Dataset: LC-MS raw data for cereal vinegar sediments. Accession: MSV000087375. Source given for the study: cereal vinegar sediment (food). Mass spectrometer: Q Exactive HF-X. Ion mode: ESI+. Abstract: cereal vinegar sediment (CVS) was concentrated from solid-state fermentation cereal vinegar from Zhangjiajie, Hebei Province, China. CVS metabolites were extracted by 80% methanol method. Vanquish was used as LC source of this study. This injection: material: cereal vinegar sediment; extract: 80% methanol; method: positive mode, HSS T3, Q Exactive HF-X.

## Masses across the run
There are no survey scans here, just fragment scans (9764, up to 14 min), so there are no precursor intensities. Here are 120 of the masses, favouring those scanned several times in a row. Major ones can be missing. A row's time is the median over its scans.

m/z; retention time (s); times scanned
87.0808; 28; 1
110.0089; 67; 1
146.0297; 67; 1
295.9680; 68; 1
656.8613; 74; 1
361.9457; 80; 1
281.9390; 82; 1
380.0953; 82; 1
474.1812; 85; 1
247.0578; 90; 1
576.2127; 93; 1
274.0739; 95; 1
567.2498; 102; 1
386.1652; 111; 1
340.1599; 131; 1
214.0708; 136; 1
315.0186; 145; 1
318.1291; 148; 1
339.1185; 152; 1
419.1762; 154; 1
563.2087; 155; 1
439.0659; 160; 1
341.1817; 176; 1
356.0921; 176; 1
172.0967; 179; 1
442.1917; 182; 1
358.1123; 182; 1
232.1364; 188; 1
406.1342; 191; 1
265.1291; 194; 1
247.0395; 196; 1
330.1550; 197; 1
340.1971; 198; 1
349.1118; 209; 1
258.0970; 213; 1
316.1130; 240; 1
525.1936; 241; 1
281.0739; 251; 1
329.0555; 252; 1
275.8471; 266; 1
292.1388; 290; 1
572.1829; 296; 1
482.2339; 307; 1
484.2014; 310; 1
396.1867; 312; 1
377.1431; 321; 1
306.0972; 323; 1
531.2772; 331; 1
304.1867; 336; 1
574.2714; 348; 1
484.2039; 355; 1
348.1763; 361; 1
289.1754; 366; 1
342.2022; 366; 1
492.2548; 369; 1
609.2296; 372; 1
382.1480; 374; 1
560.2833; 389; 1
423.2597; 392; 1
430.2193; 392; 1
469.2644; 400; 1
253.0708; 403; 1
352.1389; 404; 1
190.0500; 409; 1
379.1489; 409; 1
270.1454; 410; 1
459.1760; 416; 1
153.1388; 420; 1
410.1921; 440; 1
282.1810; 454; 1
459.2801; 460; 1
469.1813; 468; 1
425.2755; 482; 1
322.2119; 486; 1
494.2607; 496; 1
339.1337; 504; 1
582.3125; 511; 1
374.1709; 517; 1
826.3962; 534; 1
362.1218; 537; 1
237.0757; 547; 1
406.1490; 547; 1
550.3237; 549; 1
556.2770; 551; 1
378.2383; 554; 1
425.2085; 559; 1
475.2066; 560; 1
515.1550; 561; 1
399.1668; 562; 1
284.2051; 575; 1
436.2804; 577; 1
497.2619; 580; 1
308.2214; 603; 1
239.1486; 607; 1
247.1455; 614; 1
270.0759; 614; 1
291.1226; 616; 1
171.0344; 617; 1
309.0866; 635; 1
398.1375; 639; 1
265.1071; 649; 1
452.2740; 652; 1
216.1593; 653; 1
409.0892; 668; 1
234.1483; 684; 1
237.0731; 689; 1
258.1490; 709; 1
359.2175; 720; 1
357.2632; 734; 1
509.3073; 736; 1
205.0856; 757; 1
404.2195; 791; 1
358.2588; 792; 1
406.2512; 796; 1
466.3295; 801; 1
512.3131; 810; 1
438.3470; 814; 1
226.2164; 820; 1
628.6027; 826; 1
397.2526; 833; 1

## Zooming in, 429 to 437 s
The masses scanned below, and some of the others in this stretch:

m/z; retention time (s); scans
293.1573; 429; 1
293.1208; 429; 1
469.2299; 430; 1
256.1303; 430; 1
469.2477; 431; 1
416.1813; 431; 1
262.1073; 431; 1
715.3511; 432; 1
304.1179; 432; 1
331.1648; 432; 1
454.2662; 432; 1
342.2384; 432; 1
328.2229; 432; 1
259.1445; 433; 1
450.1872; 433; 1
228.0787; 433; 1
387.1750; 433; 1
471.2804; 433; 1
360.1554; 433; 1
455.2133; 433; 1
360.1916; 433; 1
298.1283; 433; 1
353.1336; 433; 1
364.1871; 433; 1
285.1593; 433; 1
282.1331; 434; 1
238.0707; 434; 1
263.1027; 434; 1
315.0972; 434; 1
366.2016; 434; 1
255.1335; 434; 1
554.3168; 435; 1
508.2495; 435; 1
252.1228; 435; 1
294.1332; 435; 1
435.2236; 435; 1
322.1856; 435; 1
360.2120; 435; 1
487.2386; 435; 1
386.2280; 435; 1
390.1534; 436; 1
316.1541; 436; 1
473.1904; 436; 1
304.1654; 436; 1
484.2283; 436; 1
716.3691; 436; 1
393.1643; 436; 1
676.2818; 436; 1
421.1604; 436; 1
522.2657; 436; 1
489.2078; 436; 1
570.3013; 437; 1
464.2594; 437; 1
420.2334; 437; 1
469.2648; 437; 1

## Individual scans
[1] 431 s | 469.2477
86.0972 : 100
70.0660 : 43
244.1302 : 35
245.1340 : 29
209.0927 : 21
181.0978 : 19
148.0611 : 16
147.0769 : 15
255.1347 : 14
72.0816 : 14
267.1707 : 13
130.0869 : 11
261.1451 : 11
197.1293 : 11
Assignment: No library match. Candidate ion formulas, none certain: C22H37N4O5S+ 0.22. By mass alone: 148.0611 C5H10NO4+, 147.0769 C5H11N2O3+, 130.0869 C6H12NO2+, 86.0972 C5H12N+, 72.0816 C4H10N+, 70.0660 C4H8N+. Possible markers: 86.0972 (leucine or isoleucine immonium), 70.0660 (proline immonium).

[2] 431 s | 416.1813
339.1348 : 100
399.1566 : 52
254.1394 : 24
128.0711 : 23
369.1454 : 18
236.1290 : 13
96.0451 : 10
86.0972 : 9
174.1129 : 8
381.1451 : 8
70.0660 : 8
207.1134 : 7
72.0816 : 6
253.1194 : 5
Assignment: Composition C21H26N3O6+; not identified further.
Assigned peaks:
- 70.0660 C4H8N+
- 72.0816 C4H10N+
- 86.0972 C5H12N+
- 96.0451 C5H6NO+
- 128.0711 C6H10NO2+
- 174.1129 C8H16NO3+
- 207.1134 C11H15N2O2+
- 236.1290 C13H18NO3+ loss of C8H8N2O3
- 253.1194 C12H17N2O4+ loss of C9H9NO2
- 254.1394 C13H20NO4+ loss of C8H6N2O2
- 339.1348 C19H19N2O4+ loss of C2H7NO2
- 369.1454 C20H21N2O5+ loss of CH5NO
- 381.1451 C21H21N2O5+ loss of H2O + NH3
- 399.1566 C21H23N2O6+ loss of NH3

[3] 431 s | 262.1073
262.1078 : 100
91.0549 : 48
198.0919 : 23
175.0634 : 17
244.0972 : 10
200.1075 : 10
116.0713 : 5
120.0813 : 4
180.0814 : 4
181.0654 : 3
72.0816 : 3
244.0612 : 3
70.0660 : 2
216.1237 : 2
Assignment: Composition C14H16NO4+; not identified further.
Assigned peaks:
- 70.0660 C4H8N+ loss of C10H8O4
- 72.0816 C4H10N+ loss of C10H6O4
- 91.0549 C7H7+ loss of C7H9NO4
- 116.0713 C5H10NO2+ loss of C9H6O2
- 120.0813 C8H10N+ loss of C6H6O4
- 175.0634 C10H9NO2+•
- 180.0814 C13H10N+
- 181.0654 C13H9O+
- 198.0919 C13H12NO+ loss of CH2O2 + H2O
- 200.1075 C13H14NO+ loss of CH2O3
- 244.0972 C14H14NO3+ loss of H2O
- 262.1078 precursor

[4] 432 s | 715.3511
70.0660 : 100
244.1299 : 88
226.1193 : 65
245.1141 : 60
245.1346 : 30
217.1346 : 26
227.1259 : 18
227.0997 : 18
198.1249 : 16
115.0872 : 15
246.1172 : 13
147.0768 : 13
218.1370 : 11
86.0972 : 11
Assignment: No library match. No confident formula. By mass alone: 147.0768 C5H11N2O3+, 115.0872 C5H11N2O+, 86.0972 C5H12N+, 70.0660 C4H8N+. Possible markers: 70.0660 (proline immonium).

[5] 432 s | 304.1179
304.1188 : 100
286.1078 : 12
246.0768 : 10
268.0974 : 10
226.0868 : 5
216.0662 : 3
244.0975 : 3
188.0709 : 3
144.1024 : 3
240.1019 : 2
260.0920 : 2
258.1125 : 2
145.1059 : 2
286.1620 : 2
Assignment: Composition C16H18NO5+; not identified further.
Assigned peaks:
- 188.0709 C11H10NO2+ loss of C5H8O3
- 216.0662 C12H10NO3+ loss of C4H8O2
- 226.0868 C14H12NO2+ loss of C2H6O3
- 244.0975 C14H14NO3+ loss of C2H4O2
- 246.0768 C13H12NO4+ loss of C3H6O
- 260.0920 C14H14NO4+ loss of C2H4O
- 268.0974 C16H14NO3+ loss of 2 H2O
- 286.1078 C16H16NO4+ loss of H2O
- 304.1188 precursor

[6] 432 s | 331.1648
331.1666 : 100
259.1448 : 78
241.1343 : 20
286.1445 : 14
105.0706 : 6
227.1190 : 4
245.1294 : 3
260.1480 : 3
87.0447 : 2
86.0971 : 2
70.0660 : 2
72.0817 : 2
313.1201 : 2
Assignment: Formula only (level 4): C18H22N2O4, [M+H]+.
Assigned peaks:
- 105.0706 C8H9+
- 227.1190 C14H15N2O+ loss of C4H8O3
- 241.1343 C15H17N2O+ loss of C3H6O3
- 245.1294 C14H17N2O2+ loss of C4H6O2
- 259.1448 C15H19N2O2+ loss of C3H4O2
- 286.1445 C17H20NO3+ loss of CH3NO
- 331.1666 precursor

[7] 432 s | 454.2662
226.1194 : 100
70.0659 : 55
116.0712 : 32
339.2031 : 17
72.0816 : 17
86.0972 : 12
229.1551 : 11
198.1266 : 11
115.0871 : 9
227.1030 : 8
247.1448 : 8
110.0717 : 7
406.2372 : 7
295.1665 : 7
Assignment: Ion C21H36N5O6+, likely [M+H]+ of C21H35N5O6; structure open. Class: Polypeptides.
Assigned peaks:
- 70.0659 C4H8N+
- 72.0816 C4H10N+
- 86.0972 C5H12N+
- 110.0717 C5H8N3+
- 115.0871 C5H11N2O+
- 116.0712 C5H10NO2+
- 226.1194 C10H16N3O3+
- 227.1030 C10H15N2O4+
- 229.1551 C11H21N2O3+
- 247.1448 C14H19N2O2+
- 295.1665 C15H23N2O4+ loss of C6H13N3O2
- 339.2031 C16H27N4O4+ loss of C5H9NO2

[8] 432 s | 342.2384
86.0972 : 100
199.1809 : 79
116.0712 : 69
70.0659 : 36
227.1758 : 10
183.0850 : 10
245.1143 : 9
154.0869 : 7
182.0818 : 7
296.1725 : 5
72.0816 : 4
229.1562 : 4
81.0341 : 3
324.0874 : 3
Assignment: [M+H]+ of C17H31N3O4; a weak lead is Ile-Ile-Pro, CCC(C)C(N)C(=O)NC(C(=O)N1CCCC1C(=O)O)C(C)CC or something close to it. Class: Carboxylic acids and derivatives.
Candidates for C17H31N3O4 [M+H]+, with the chance of each:
- Ile-Ile-Pro, CCC(C)C(N)C(=O)NC(C(=O)N1CCCC1C(=O)O)C(C)CC (0.25)
- Ile-Leu-Pro, CCC(C)C(N)C(=O)NC(CC(C)C)C(=O)N1CCCC1C(=O)O (0.08)
- Leu-Ile-Pro, CCC(C)C(NC(=O)C(N)CC(C)C)C(=O)N1CCCC1C(=O)O (0.05)
- Leu-Leu-Pro, CC(C)CC(N)C(=O)NC(CC(C)C)C(=O)N1CCCC1C(=O)O (0.05)
- not listed (0.57)
Assigned peaks:
- 70.0659 C4H8N+
- 72.0816 C4H10N+
- 86.0972 C5H12N+
- 116.0712 C5H10NO2+
- 154.0869 C8H12NO2+ loss of C9H20N2O2
- 182.0818 C9H12NO3+ loss of C8H20N2O
- 199.1809 C11H23N2O+ loss of C6H9NO3
- 227.1758 C12H23N2O2+ loss of C5H9NO2

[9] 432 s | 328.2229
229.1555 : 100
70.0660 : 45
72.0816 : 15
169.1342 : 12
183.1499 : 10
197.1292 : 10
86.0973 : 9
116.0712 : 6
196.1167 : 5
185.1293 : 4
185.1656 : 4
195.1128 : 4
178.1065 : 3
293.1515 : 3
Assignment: [M+H]+ of C16H29N3O4; a weak lead is Diprotin B, CC(C)CC(NC(=O)C1CCCN1C(=O)C(N)C(C)C)C(=O)O or something close to it. Class: Carboxylic acids and derivatives.
Candidates for C16H29N3O4 [M+H]+, with the chance of each:
- Diprotin B, CC(C)CC(NC(=O)C1CCCN1C(=O)C(N)C(C)C)C(=O)O (0.30)
- CCC(C)C(NC(=O)C1CCCN1C(=O)C(N)C(C)C)C(=O)O (0.11)
- not listed (0.59)
Assigned peaks:
- 70.0660 C4H8N+
- 72.0816 C4H10N+
- 86.0973 C5H12N+
- 116.0712 C5H10NO2+
- 169.1342 C9H17N2O+ loss of C7H13NO3
- 183.1499 C10H19N2O+ loss of C6H11NO3
- 185.1293 C9H17N2O2+ loss of C7H13NO2
- 185.1656 C10H21N2O+ loss of C6H9NO3
- 197.1292 C10H17N2O2+ loss of C6H13NO2
- 229.1555 C11H21N2O3+ loss of C5H9NO

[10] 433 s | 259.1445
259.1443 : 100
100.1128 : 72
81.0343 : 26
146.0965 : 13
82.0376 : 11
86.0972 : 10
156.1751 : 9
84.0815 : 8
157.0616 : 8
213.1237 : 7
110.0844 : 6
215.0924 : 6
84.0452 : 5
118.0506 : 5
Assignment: Tentative composition C15H19N2O2+. A better scan would help confirm this.
Assigned peaks:
- 81.0343 C5H5O+ loss of C10H14N2O
- 84.0452 C4H6NO+ loss of C11H13NO
- 84.0815 C5H10N+ loss of C10H9NO2
- 86.0972 C5H12N+ loss of C10H7NO2
- 100.1128 C6H14N+ loss of C9H5NO2
- 146.0965 C10H12N+ loss of C5H7NO2
- 259.1443 precursor

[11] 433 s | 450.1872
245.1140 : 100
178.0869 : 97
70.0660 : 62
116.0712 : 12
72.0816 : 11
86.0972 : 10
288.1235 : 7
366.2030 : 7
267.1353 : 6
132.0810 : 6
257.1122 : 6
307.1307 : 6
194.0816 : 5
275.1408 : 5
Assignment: Ion C21H28N3O8+, likely [M+H]+ of C21H27N3O8; structure open.
Assigned peaks:
- 70.0660 C4H8N+
- 72.0816 C4H10N+
- 86.0972 C5H12N+
- 116.0712 C5H10NO2+
- 132.0810 C9H10N+
- 178.0869 C10H12NO2+
- 194.0816 C10H12NO3+
- 245.1140 C10H17N2O5+
- 267.1353 C13H19N2O4+ loss of C8H9NO4
- 275.1408 C15H19N2O3+ loss of C6H9NO5
- 288.1235 C16H18NO4+ loss of C5H10N2O4
- 307.1307 C15H19N2O5+ loss of C6H9NO3
- 366.2030 C18H28N3O5+ loss of C3O3

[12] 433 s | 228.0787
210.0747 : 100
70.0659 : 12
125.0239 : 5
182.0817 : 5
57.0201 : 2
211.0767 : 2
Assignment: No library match. No confident formula. By mass alone: 70.0659 C4H8N+.

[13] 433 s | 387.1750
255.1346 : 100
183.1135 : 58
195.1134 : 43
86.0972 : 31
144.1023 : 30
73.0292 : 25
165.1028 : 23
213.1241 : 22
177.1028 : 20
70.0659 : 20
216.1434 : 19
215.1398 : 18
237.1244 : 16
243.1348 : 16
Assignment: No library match. Candidate ion formulas, none certain: C17H27N2O8+ 0.13. Neutral losses: C5H8O4 to 255.1346. By mass alone: 165.1028 C9H13N2O+, 144.1023 C7H14NO2+, 86.0972 C5H12N+, 73.0292 C3H5O2+, 70.0659 C4H8N+. Possible markers: 86.0972 (leucine or isoleucine immonium), 70.0659 (proline immonium).

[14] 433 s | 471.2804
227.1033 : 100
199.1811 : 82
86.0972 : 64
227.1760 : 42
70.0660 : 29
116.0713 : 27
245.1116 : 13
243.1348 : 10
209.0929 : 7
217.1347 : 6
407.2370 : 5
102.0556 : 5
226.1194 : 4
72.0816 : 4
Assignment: Ion C22H39N4O7+, likely [M+H]+ of C22H38N4O7; structure open.
Assigned peaks:
- 70.0660 C4H8N+
- 86.0972 C5H12N+
- 102.0556 C4H8NO2+
- 116.0713 C5H10NO2+
- 199.1811 C11H23N2O+
- 209.0929 C10H13N2O3+
- 217.1347 C13H17N2O+
- 227.1033 C10H15N2O4+
- 227.1760 C12H23N2O2+
- 243.1348 C11H19N2O4+

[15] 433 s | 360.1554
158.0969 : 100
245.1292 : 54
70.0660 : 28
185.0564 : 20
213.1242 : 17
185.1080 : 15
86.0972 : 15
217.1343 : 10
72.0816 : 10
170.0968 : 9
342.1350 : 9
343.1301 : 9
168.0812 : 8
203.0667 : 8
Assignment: Best formula C18H21N3O5 as [M+H]+; not identified further.
Assigned peaks:
- 70.0660 C4H8N+
- 72.0816 C4H10N+
- 86.0972 C5H12N+
- 158.0969 C11H12N+
- 168.0812 C12H10N+ loss of C6H12N2O5
- 170.0968 C12H12N+ loss of C6H10N2O5
- 185.0564 C7H9N2O4+ loss of C11H13NO
- 185.1080 C12H13N2+ loss of C6H9NO5
- 203.0667 C7H11N2O5+ loss of C11H11N
- 213.1242 C10H17N2O3+ loss of C8H5NO2
- 217.1343 C13H17N2O+ loss of C5H5NO4
- 245.1292 C14H17N2O2+ loss of C4H5NO3
- 343.1301 C18H19N2O5+ loss of NH3

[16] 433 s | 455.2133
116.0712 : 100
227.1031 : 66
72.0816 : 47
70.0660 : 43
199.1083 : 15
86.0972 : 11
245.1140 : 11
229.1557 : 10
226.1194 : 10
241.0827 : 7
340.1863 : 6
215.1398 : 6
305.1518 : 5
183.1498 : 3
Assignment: Tentative composition C20H31N4O8+.
Assigned peaks:
- 70.0660 C4H8N+
- 72.0816 C4H10N+
- 86.0972 C5H12N+
- 116.0712 C5H10NO2+
- 199.1083 C9H15N2O3+
- 215.1398 C10H19N2O3+
- 226.1194 C10H16N3O3+
- 227.1031 C10H15N2O4+
- 229.1557 C11H21N2O3+
- 241.0827 C10H13N2O5+
- 245.1140 C10H17N2O5+
- 305.1518 C16H21N2O4+ loss of C4H10N2O4

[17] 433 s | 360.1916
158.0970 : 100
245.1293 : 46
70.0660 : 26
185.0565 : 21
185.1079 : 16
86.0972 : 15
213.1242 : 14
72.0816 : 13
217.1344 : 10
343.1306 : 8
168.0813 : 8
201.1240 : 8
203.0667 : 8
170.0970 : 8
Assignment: Ion C19H26N3O4+, likely [M+H]+ of C19H25N3O4; structure open.
Assigned peaks:
- 70.0660 C4H8N+
- 72.0816 C4H10N+
- 86.0972 C5H12N+
- 158.0970 C11H12N+
- 168.0813 C12H10N+ loss of C7H16N2O4
- 170.0970 C12H12N+ loss of C7H14N2O4
- 185.0565 C7H9N2O4+ loss of C12H17N
- 185.1079 C12H13N2+ loss of C7H13NO4
- 201.1240 C9H17N2O3+ loss of C10H9NO
- 213.1242 C10H17N2O3+ loss of C9H9NO
- 217.1344 C13H17N2O+ loss of C6H9NO3
- 245.1293 C14H17N2O2+ loss of C5H9NO2

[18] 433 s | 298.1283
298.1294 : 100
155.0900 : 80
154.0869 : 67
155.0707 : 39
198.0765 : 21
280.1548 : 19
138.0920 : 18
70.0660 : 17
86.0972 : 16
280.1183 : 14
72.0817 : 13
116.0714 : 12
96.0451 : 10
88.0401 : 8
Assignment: Tentative composition C14H20NO6+.
Assigned peaks:
- 70.0660 C4H8N+
- 72.0817 C4H10N+
- 86.0972 C5H12N+
- 88.0401 C3H6NO2+
- 96.0451 C5H6NO+
- 116.0714 C5H10NO2+ loss of C9H10O4
- 138.0920 C8H12NO+ loss of C6H8O5
- 154.0869 C8H12NO2+ loss of C6H8O4
- 155.0707 C8H11O3+ loss of C6H9NO3
- 198.0765 C9H12NO4+ loss of C5H8O2
- 280.1183 C14H18NO5+ loss of H2O
- 298.1294 precursor

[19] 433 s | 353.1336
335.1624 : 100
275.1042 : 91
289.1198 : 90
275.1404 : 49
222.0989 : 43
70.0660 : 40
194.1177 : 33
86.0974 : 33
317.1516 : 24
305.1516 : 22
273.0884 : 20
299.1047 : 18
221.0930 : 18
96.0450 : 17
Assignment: Tentative composition C16H21N2O7+. The call may need more than this one scan.
Assigned peaks:
- 70.0660 C4H8N+
- 86.0974 C5H12N+
- 96.0450 C5H6NO+
- 194.1177 C11H16NO2+ loss of C5H5NO5
- 221.0930 C11H13N2O3+ loss of C5H8O4
- 222.0989 C8H16NO6+ loss of C8H5NO
- 273.0884 C14H13N2O4+
- 275.1042 C14H15N2O4+ loss of C2H6O3
- 275.1404 C15H19N2O3+ loss of CH2O4
- 289.1198 C15H17N2O4+ loss of CH2O2 + H2O
- 299.1047 C16H15N2O4+ loss of 3 H2O

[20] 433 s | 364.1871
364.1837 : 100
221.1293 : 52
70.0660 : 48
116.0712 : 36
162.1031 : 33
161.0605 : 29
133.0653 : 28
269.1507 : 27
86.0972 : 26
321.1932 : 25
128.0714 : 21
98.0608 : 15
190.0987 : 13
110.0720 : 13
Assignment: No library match. Candidate ion formulas, none certain: C18H26N3O5+ 0.62. Top candidate: [M+H]+ of C18H25N3O5. Assuming C18H26N3O5+: fragments: 269.1507 C13H21N2O4+, 221.1293 C12H17N2O2+, 190.0987 C10H12N3O+, 162.1031 C9H12N3+, 161.0605 C10H9O2+, 133.0653 C9H9O+, 128.0714 C6H10NO2+, 116.0712 C5H10NO2+, 110.0720 C5H8N3+, 98.0608 C5H8NO+, 86.0972 C5H12N+, 70.0660 C4H8N+.

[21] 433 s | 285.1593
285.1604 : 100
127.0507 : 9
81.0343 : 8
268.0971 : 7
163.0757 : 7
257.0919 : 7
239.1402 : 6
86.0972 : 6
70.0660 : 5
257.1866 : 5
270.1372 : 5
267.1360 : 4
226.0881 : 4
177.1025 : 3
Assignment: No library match. No confident formula. Neutral losses: C3H9N to 226.0881. By mass alone: 127.0507 C5H7N2O2+, 86.0972 C5H12N+, 81.0343 C5H5O+, 70.0660 C4H8N+. Possible markers: 86.0972 (leucine or isoleucine immonium), 70.0660 (proline immonium).

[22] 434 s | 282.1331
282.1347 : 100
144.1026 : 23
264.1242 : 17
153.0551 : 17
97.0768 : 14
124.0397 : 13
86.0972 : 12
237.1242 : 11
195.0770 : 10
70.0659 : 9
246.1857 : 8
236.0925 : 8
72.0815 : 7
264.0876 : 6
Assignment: Composition C14H20NO5+; not identified further.
Assigned peaks:
- 70.0659 C4H8N+
- 72.0815 C4H10N+
- 86.0972 C5H12N+ loss of C9H8O5
- 124.0397 C6H6NO2+ loss of C8H14O3
- 144.1026 C7H14NO2+ loss of C7H6O3
- 153.0551 C8H9O3+ loss of C6H11NO2
- 236.0925 C12H14NO4+ loss of C2H6O
- 264.1242 C14H18NO4+ loss of H2O
- 282.1347 precursor

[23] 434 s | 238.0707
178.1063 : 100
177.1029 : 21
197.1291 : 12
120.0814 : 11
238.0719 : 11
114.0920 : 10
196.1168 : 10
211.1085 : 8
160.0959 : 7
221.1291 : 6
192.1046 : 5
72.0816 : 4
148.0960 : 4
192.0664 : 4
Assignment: Tentative composition C11H12NO5+. The call may need more than this one scan.

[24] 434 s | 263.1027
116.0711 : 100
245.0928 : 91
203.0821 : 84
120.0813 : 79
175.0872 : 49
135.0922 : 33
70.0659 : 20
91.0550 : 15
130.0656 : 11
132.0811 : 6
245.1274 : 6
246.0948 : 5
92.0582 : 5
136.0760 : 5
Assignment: [M+H]+ of C13H14N2O4; a weak lead is O=C(O)CC1NC(=O)C(Cc2ccccc2)NC1=O or something close to it. Class: Carboxylic acids and derivatives.
Assigned peaks:
- 70.0659 C4H8N+ loss of C9H7NO4
- 91.0550 C7H7+ loss of C6H8N2O4
- 116.0711 C5H10NO2+ loss of C8H5NO2
- 120.0813 C8H10N+ loss of C5H5NO4
- 130.0656 C9H8N+ loss of C4H7NO4
- 132.0811 C9H10N+ loss of C4H5NO4
- 135.0922 C8H11N2+ loss of C5H4O4
- 136.0760 C8H10NO+ loss of C5H5NO3
- 175.0872 C10H11N2O+ loss of C3H4O3
- 203.0821 C11H11N2O2+ loss of C2H4O2
- 245.0928 C13H13N2O3+ loss of H2O

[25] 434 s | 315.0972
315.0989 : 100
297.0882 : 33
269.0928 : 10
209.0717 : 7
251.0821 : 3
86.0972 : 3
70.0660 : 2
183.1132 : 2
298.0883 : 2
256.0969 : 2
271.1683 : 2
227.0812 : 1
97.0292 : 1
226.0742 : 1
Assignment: Tentative composition C16H15N2O5+.
Assigned peaks:
- 70.0660 C4H8N+
- 209.0717 C13H9N2O+ loss of C3H6O4
- 251.0821 C15H11N2O2+ loss of CH2O2 + H2O
- 269.0928 C15H13N2O3+ loss of CH2O2
- 297.0882 C16H13N2O4+ loss of H2O
- 315.0989 precursor

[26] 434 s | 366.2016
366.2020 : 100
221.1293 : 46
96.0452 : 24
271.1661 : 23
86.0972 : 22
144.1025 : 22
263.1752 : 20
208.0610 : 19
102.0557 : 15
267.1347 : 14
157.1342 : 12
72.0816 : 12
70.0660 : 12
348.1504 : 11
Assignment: Tentative composition C18H28N3O5+. Another ion of the same compound would help confirm this.
Assigned peaks:
- 70.0660 C4H8N+
- 72.0816 C4H10N+
- 86.0972 C5H12N+
- 96.0452 C5H6NO+
- 102.0557 C4H8NO2+
- 144.1025 C7H14NO2+
- 157.1342 C8H17N2O+
- 208.0610 C10H10NO4+ loss of C8H18N2O
- 221.1293 C12H17N2O2+ loss of C6H11NO3
- 267.1347 C13H19N2O4+ loss of C5H9NO
- 271.1661 C13H23N2O4+ loss of C5H5NO
- 366.2020 precursor

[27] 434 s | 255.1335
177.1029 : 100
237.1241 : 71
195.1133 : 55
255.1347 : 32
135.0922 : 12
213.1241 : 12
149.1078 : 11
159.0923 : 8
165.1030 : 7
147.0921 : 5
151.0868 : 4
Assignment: Composition C12H19N2O4+; not identified further.
Assigned peaks:
- 135.0922 C8H11N2+ loss of C4H8O4
- 147.0921 C9H11N2+ loss of C3H8O4
- 149.1078 C9H13N2+ loss of C3H6O4
- 159.0923 C10H11N2+
- 165.1030 C9H13N2O+ loss of C3H6O3
- 177.1029 C10H13N2O+ loss of C2H6O3
- 195.1133 C10H15N2O2+ loss of C2H4O2
- 213.1241 C10H17N2O3+ loss of C2H2O
- 237.1241 C12H17N2O3+ loss of H2O
- 255.1347 precursor

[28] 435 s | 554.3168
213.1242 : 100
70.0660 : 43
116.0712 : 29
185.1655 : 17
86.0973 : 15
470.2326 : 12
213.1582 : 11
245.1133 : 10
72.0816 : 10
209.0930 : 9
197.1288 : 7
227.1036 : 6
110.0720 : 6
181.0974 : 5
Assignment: Tentative composition C26H44N5O8+. A better scan would help confirm this.
Assigned peaks:
- 70.0660 C4H8N+
- 72.0816 C4H10N+
- 86.0973 C5H12N+
- 110.0720 C5H8N3+
- 116.0712 C5H10NO2+
- 181.0974 C9H13N2O2+
- 185.1655 C10H21N2O+
- 197.1288 C10H17N2O2+
- 209.0930 C10H13N2O3+
- 213.1242 C10H17N2O3+
- 227.1036 C10H15N2O4+

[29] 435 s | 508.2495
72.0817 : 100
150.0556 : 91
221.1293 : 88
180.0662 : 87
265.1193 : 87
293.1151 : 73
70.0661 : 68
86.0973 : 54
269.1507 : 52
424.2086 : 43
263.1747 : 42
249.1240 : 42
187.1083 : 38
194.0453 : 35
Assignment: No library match. No confident formula. By mass alone: 86.0973 C5H12N+, 72.0817 C4H10N+. Possible markers: 86.0973 (leucine or isoleucine immonium).

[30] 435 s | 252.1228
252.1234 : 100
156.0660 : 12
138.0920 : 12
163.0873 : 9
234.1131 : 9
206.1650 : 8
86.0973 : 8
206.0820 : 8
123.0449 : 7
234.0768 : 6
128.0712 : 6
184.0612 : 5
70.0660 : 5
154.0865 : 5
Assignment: Ion C13H18NO4+, likely [M+H]+ of C13H17NO4; structure open.
Assigned peaks:
- 70.0660 C4H8N+ loss of C9H10O4
- 86.0973 C5H12N+ loss of C8H6O4
- 123.0449 C7H7O2+ loss of C6H11NO2
- 128.0712 C6H10NO2+ loss of C7H8O2
- 138.0920 C8H12NO+ loss of C5H6O3
- 154.0865 C8H12NO2+ loss of C5H6O2
- 156.0660 C7H10NO3+ loss of C6H8O
- 184.0612 C8H10NO4+ loss of C5H8
- 206.0820 C11H12NO3+ loss of C2H6O
- 234.1131 C13H16NO3+ loss of H2O
- 252.1234 precursor

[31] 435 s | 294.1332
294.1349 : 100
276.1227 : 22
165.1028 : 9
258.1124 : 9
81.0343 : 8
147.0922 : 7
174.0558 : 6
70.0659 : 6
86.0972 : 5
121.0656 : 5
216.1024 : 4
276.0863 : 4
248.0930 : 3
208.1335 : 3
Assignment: Tentative composition C15H20NO5+.

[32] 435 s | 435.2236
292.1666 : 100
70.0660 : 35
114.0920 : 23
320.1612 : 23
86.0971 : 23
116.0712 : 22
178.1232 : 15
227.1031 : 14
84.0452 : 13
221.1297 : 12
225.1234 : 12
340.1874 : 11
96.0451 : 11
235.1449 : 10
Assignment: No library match. Candidate ion formulas, none certain: C21H31N4O6+ 0.26. By mass alone: 116.0712 C5H10NO2+, 114.0920 C6H12NO+, 96.0451 C5H6NO+, 86.0971 C5H12N+, 84.0452 C4H6NO+, 70.0660 C4H8N+. Possible markers: 86.0971 (leucine or isoleucine immonium), 70.0660 (proline immonium).

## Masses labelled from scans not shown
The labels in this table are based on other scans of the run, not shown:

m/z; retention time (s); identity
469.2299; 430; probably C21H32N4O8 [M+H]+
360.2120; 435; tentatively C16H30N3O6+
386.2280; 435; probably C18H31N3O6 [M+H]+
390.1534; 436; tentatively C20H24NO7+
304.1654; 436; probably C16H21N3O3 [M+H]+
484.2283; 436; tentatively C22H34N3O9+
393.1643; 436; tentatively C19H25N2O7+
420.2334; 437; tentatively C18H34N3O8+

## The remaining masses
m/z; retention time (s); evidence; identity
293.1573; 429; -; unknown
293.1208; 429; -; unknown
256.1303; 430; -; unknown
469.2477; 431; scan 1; unknown
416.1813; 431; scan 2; C21H26N3O6+
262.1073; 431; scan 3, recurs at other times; C14H16NO4+ (perhaps background, or a peak's tail)
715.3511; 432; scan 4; unknown
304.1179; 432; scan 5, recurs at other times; C16H18NO5+ (perhaps background, or a peak's tail)
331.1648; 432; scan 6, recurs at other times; probably C18H22N2O4 [M+H]+ (perhaps background, or a peak's tail)
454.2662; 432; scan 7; probably C21H35N5O6 [M+H]+
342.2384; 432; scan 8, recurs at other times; tentatively Ile-Ile-Pro or an isomer, C17H31N3O4 [M+H]+ (perhaps background, or a peak's tail)
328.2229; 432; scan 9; tentatively Diprotin B or an isomer, C16H29N3O4 [M+H]+
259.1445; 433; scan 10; tentatively C15H19N2O2+
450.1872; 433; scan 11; probably C21H27N3O8 [M+H]+
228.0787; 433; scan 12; unknown
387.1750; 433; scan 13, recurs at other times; unknown (perhaps background, or a peak's tail)
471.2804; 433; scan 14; probably C22H38N4O7 [M+H]+
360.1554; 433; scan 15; probably C18H21N3O5 [M+H]+
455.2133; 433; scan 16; tentatively C20H31N4O8+
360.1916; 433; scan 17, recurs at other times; probably C19H25N3O4 [M+H]+ (perhaps background, or a peak's tail)
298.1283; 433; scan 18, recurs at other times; tentatively C14H20NO6+ (perhaps background, or a peak's tail)
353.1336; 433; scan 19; tentatively C16H21N2O7+
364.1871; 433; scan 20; unknown
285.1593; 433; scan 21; unknown
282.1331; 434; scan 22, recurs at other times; C14H20NO5+ (perhaps background, or a peak's tail)
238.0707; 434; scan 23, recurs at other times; tentatively C11H12NO5+ (perhaps background, or a peak's tail)
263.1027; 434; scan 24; tentatively O=C(O)CC1NC(=O)C(Cc2ccccc2)NC1=O or an isomer, C13H14N2O4 [M+H]+
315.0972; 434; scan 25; tentatively C16H15N2O5+
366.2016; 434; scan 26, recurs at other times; tentatively C18H28N3O5+ (perhaps background, or a peak's tail)
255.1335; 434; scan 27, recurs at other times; C12H19N2O4+ (perhaps background, or a peak's tail)
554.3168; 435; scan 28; tentatively C26H44N5O8+
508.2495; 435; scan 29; unknown
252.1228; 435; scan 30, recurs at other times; probably C13H17NO4 [M+H]+ (perhaps background, or a peak's tail)
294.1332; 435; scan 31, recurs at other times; tentatively C15H20NO5+ (perhaps background, or a peak's tail)
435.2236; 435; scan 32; unknown
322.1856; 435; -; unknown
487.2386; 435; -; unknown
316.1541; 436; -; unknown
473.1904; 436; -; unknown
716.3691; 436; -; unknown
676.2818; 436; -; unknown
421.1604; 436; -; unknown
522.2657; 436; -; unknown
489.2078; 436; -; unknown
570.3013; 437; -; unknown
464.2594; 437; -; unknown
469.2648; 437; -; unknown